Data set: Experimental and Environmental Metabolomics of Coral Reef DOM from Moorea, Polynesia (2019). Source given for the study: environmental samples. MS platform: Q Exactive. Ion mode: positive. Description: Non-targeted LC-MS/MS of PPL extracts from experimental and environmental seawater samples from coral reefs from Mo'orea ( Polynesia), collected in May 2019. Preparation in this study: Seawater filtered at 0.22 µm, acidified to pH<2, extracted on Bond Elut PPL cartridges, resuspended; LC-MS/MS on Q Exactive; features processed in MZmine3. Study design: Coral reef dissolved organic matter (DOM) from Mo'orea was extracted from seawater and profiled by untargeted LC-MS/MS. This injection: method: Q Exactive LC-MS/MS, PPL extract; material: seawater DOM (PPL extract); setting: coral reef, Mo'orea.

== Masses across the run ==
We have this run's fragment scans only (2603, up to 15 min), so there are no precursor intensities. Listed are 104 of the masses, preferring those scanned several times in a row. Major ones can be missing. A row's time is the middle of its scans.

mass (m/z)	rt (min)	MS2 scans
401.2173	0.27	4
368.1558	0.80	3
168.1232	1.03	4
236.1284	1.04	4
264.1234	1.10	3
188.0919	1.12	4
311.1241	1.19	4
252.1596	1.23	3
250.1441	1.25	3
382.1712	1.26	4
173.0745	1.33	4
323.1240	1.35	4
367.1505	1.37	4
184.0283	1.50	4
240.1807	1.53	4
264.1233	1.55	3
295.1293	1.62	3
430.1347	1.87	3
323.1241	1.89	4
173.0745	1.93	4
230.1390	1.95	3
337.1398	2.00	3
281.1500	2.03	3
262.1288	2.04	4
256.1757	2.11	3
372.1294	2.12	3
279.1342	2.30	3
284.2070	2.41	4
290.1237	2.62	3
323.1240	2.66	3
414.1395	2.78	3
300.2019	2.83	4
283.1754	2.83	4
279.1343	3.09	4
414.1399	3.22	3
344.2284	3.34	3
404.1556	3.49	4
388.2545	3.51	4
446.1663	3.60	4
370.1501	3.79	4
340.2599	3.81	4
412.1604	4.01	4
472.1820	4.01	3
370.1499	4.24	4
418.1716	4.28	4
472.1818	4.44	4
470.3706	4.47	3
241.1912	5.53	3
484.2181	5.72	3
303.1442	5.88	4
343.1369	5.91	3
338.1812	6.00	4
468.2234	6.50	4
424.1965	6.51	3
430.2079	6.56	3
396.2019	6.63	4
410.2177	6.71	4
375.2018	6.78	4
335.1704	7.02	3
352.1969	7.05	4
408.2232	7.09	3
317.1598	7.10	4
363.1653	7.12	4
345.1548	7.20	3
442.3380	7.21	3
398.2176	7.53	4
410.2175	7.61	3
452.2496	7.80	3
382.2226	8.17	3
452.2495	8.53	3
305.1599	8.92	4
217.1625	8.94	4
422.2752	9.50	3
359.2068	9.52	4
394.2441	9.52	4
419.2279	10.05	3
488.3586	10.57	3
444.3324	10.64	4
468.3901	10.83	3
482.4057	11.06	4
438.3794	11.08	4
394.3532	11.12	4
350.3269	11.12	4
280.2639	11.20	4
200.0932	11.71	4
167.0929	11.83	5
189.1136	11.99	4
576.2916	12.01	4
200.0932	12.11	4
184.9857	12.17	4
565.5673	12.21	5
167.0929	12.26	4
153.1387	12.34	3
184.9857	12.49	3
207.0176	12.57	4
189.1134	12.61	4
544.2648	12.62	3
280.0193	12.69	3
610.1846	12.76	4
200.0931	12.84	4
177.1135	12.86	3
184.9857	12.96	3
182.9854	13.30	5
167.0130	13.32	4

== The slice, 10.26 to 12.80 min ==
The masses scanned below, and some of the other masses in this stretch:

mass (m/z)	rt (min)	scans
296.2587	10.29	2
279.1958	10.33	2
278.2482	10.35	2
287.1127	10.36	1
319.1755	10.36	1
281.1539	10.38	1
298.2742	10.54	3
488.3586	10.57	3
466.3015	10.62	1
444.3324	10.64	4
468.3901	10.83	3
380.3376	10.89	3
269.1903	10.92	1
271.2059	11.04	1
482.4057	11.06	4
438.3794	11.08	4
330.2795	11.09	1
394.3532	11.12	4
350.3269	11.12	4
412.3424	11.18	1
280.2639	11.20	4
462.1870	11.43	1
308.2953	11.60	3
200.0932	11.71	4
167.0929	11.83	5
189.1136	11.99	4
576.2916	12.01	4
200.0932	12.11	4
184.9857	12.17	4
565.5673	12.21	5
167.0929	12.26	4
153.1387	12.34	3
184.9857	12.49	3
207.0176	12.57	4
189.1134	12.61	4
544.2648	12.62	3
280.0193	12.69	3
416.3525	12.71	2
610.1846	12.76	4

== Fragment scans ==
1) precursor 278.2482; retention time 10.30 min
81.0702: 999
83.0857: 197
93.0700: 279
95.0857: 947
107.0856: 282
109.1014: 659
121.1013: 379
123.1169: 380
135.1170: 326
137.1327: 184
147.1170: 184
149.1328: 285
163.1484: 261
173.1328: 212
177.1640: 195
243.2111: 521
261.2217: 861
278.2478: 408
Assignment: Composition C18H32NO+; not identified further.
Assigned peaks: 81.0702: C6H9+; 83.0857: C6H11+; 93.0700: C7H9+; 95.0857: C7H11+; 107.0856: C8H11+; 109.1014: C8H13+; 121.1013: C9H13+; 123.1169: C9H15+; 135.1170: C10H15+; 137.1327: C10H17+; 147.1170: C11H15+; 149.1328: C11H17+; 163.1484: C12H19+; 177.1640: C13H21+; 243.2111: C18H27+ (loss of H2O + NH3); 261.2217: C18H29O+ (loss of NH3); 278.2478: precursor

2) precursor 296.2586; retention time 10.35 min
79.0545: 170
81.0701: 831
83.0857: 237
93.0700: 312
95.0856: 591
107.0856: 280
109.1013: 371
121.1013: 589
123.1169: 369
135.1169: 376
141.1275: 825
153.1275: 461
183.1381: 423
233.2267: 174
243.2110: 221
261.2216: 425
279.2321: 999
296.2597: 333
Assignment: Composition C18H34NO2+; not identified further.
Assigned peaks: 79.0545: C6H7+; 81.0701: C6H9+; 83.0857: C6H11+; 93.0700: C7H9+; 95.0856: C7H11+; 107.0856: C8H11+; 109.1013: C8H13+; 121.1013: C9H13+; 123.1169: C9H15+; 135.1169: C10H15+; 141.1275: C9H17O+; 153.1275: C10H17O+; 183.1381: C11H19O2+; 233.2267: C17H29+ (loss of CH5NO2); 243.2110: C18H27+ (loss of 2 H2O + NH3); 261.2216: C18H29O+ (loss of H2O + NH3); 279.2321: C18H31O2+ (loss of NH3); 296.2597: precursor

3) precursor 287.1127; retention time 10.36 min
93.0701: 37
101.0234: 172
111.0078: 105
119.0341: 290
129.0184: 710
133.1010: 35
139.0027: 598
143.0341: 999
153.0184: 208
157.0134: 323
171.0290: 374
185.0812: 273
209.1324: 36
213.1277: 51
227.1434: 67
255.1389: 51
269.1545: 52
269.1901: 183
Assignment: Composition C13H19O7+; not identified further. Likely class: Carboxylic acids and derivatives.
Assigned peaks: 101.0234: C4H5O3+; 111.0078: C5H3O3+; 119.0341: C4H7O4+; 129.0184: C5H5O4+; 143.0341: C6H7O4+; 153.0184: C7H5O4+; 157.0134: C6H5O5+; 171.0290: C7H7O5+; 185.0812: C9H13O4+

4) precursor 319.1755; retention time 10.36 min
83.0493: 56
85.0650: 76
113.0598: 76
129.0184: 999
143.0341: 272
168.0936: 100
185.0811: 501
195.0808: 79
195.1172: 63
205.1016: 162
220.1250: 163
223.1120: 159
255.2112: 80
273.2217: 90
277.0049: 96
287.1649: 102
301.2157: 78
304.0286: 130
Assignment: Likely formula C15H26O7 ([M+H]+, ion C15H27O7+). Likely class: Carboxylic acids and derivatives.
Assigned peaks: 83.0493: C5H7O+; 85.0650: C5H9O+; 113.0598: C6H9O2+; 129.0184: C5H5O4+; 143.0341: C6H7O4+; 168.0936: C13H12+•; 185.0811: C9H13O4+
Candidates for C15H26O7 [M+H]+, with the chance of each: tripropyl 2-hydroxypropane-1,2,3-tricarboxylate, CCCOC(=O)CC(O)(CC(=O)OCCC)C(=O)OCCC (0.15); CCCCOC(=O)CC(O)(CC(=O)OC)C(=O)OCCCC (in silico) (0.05); CCCCOC(=O)CC(O)(CC(=O)OCCCC)C(=O)OC (in silico) (0.04); CCCCCOC(=O)C(O)(CC(=O)OCC)CC(=O)OCC (0.03); something else (0.73)

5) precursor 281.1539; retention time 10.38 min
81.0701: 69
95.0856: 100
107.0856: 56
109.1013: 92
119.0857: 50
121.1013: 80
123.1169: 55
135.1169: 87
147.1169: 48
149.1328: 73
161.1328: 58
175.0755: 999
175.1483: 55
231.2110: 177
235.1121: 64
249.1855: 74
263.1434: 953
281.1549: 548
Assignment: Composition C19H21O2+; not identified further.
Assigned peaks: 81.0701: C6H9+; 95.0856: C7H11+; 107.0856: C8H11+; 109.1013: C8H13+; 119.0857: C9H11+; 121.1013: C9H13+; 123.1169: C9H15+; 135.1169: C10H15+; 147.1169: C11H15+; 149.1328: C11H17+; 161.1328: C12H17+; 175.0755: C11H11O2+; 235.1121: C17H15O+ (loss of C2H6O); 263.1434: C19H19O+ (loss of H2O); 281.1549: precursor

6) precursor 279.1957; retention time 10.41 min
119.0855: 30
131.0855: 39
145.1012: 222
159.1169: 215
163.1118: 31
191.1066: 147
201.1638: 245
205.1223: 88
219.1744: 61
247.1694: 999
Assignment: Composition C17H27O3+; not identified further.
Assigned peaks: 145.1012: C11H13+; 159.1169: C12H15+; 191.1066: C12H15O2+ (loss of C5H12O); 201.1638: C15H21+ (loss of C2H6O3); 205.1223: C13H17O2+ (loss of C4H10O); 219.1744: C15H23O+ (loss of C2H4O2); 247.1694: C16H23O2+ (loss of CH4O)

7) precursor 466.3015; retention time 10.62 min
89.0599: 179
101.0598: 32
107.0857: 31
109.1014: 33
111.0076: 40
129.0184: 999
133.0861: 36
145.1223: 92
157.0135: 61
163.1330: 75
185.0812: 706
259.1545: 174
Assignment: Likely formula C22H40O9 ([M+NH4]+, ion C22H44NO9+). Likely class: Carboxylic acids and derivatives.
Assigned peaks: 89.0599: C4H9O2+; 129.0184: C5H5O4+; 145.1223: C8H17O2+; 157.0135: C6H5O5+; 163.1330: C8H19O3+; 185.0812: C9H13O4+; 259.1545: C13H23O5+
Candidates for C22H40O9 [M+NH4]+, with the chance of each: CCCCOCCOCCOC(=O)CC(O)(CC(=O)OCCCC)C(=O)OCCCC (in silico) (0.19); something else (0.81)

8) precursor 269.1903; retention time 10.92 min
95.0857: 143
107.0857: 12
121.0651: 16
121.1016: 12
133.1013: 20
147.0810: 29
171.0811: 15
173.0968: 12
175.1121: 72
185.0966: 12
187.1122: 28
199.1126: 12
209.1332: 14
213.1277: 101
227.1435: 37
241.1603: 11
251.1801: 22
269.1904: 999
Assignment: Composition C19H25O+; not identified further.
Assigned peaks: 95.0857: C7H11+; 107.0857: C8H11+; 121.0651: C8H9O+; 121.1016: C9H13+; 133.1013: C10H13+; 147.0810: C10H11O+; 171.0811: C12H11O+ (loss of C7H14); 173.0968: C12H13O+ (loss of C7H12); 175.1121: C12H15O+ (loss of C7H10); 185.0966: C13H13O+ (loss of C6H12); 187.1122: C13H15O+ (loss of C6H10); 199.1126: C14H15O+ (loss of C5H10); 209.1332: C16H17+ (loss of C3H8O); 213.1277: C15H17O+ (loss of C4H8); 227.1435: C16H19O+ (loss of C3H6); 251.1801: C19H23+ (loss of H2O); 269.1904: precursor

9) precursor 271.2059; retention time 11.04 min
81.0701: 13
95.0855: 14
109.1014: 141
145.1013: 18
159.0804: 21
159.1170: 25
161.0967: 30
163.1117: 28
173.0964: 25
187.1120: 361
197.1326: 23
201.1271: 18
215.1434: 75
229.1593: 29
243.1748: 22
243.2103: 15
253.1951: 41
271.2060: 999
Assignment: Composition C19H27O+; not identified further.
Assigned peaks: 95.0855: C7H11+; 109.1014: C8H13+; 145.1013: C11H13+; 159.0804: C11H11O+; 159.1170: C12H15+; 161.0967: C11H13O+; 163.1117: C11H15O+; 173.0964: C12H13O+ (loss of C7H14); 187.1120: C13H15O+ (loss of C6H12); 197.1326: C15H17+ (loss of C4H10O); 201.1271: C14H17O+ (loss of C5H10); 215.1434: C15H19O+ (loss of C4H8); 229.1593: C16H21O+ (loss of C3H6); 243.1748: C17H23O+ (loss of C2H4); 243.2103: C18H27+ (loss of CO); 253.1951: C19H25+ (loss of H2O); 271.2060: precursor

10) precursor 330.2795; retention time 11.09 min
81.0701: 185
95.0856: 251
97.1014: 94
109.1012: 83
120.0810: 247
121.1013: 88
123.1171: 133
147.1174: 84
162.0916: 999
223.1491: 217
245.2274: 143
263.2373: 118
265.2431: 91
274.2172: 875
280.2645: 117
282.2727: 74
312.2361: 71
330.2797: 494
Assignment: Ion formula probably C22H36NO+.
Assigned peaks: 81.0701: C6H9+; 95.0856: C7H11+; 97.1014: C7H13+; 109.1012: C8H13+; 120.0810: C8H10N+; 121.1013: C9H13+; 123.1171: C9H15+; 147.1174: C11H15+; 162.0916: C10H12NO+; 245.2274: C18H29+ (loss of C4H7NO); 263.2373: C18H31O+ (loss of C4H5N); 274.2172: C18H28NO+ (loss of C4H8); 280.2645: C18H34NO+ (loss of C4H2); 330.2797: precursor

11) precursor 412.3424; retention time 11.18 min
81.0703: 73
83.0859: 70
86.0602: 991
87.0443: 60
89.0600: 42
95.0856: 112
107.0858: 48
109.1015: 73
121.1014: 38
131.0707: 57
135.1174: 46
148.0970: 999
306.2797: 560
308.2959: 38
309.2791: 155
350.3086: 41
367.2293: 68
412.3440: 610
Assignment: Level 3: related to FA 18:1 amide of gamma-aminobutyric acid, with +C2H4O (+44.0262 Da). Ion C24H46NO4+, neutral C24H45NO4. The link is tentative.
Assigned peaks: 81.0703: C6H9+; 83.0859: C6H11+; 86.0602: C4H8NO+; 87.0443: C4H7O2+; 95.0856: C7H11+; 107.0858: C8H11+; 109.1015: C8H13+; 121.1014: C9H13+; 131.0707: C6H11O3+; 135.1174: C10H15+; 148.0970: C6H14NO3+; 309.2791: C20H37O2+; 412.3440: precursor

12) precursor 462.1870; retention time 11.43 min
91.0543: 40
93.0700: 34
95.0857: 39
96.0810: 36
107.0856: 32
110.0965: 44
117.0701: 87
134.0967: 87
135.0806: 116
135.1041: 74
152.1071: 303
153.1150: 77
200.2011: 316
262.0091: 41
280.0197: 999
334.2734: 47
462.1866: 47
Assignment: By mass alone: 152.1071 C9H14NO+, 135.0806 C9H11O+, 134.0967 C9H12N+, 117.0701 C9H9+. Candidate ion formulas, none certain: C22H28N3O8+ 0.16.

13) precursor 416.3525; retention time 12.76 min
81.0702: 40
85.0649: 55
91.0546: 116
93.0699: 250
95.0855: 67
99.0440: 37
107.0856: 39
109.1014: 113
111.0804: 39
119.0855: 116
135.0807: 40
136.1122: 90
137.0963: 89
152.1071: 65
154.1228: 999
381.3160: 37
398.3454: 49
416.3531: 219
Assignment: Composition C27H46NO2+; not identified further.
Assigned peaks: 85.0649: C5H9O+; 91.0546: C7H7+; 93.0699: C7H9+; 95.0855: C7H11+; 109.1014: C8H13+; 119.0855: C9H11+; 135.0807: C9H11O+; 136.1122: C9H14N+; 137.0963: C9H13O+; 152.1071: C9H14NO+; 154.1228: C9H16NO+; 416.3531: precursor

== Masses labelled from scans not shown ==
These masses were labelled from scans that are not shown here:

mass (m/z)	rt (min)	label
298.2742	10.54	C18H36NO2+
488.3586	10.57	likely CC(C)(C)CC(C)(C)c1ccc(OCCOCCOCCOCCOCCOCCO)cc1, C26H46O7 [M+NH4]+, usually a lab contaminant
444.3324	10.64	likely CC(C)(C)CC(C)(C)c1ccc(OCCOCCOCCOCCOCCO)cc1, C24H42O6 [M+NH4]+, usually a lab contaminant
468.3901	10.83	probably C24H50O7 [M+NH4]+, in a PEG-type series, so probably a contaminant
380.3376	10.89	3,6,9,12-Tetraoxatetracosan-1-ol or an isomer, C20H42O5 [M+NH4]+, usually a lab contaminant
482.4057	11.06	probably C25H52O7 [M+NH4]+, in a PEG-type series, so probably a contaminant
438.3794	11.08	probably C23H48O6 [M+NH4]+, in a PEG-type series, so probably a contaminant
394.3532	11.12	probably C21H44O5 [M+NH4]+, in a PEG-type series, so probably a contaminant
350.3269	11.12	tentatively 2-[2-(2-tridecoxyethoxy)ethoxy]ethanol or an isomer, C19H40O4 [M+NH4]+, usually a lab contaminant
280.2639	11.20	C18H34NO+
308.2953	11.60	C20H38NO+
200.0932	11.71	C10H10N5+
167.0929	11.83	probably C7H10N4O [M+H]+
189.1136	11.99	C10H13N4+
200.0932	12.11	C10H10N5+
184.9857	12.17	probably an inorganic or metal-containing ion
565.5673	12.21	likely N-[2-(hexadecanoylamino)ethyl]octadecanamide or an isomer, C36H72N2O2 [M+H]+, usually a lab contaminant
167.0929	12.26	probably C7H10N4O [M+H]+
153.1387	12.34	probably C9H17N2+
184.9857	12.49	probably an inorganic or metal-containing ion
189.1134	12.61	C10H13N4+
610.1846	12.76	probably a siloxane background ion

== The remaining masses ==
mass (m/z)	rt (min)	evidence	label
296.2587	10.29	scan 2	C18H34NO2+
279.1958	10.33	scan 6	C17H27O3+
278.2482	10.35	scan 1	C18H32NO+
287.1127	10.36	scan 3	C13H19O7+
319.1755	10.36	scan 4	probably C15H26O7 [M+H]+
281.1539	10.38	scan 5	C19H21O2+
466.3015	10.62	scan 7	probably C22H40O9 [M+NH4]+
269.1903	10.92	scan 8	C19H25O+
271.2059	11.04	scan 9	C19H27O+
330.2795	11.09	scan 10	tentatively C22H36NO+
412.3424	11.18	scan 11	C24H46NO4+
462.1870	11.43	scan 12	unassigned
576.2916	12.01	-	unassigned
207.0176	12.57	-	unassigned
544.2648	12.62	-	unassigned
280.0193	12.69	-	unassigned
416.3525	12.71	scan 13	C27H46NO2+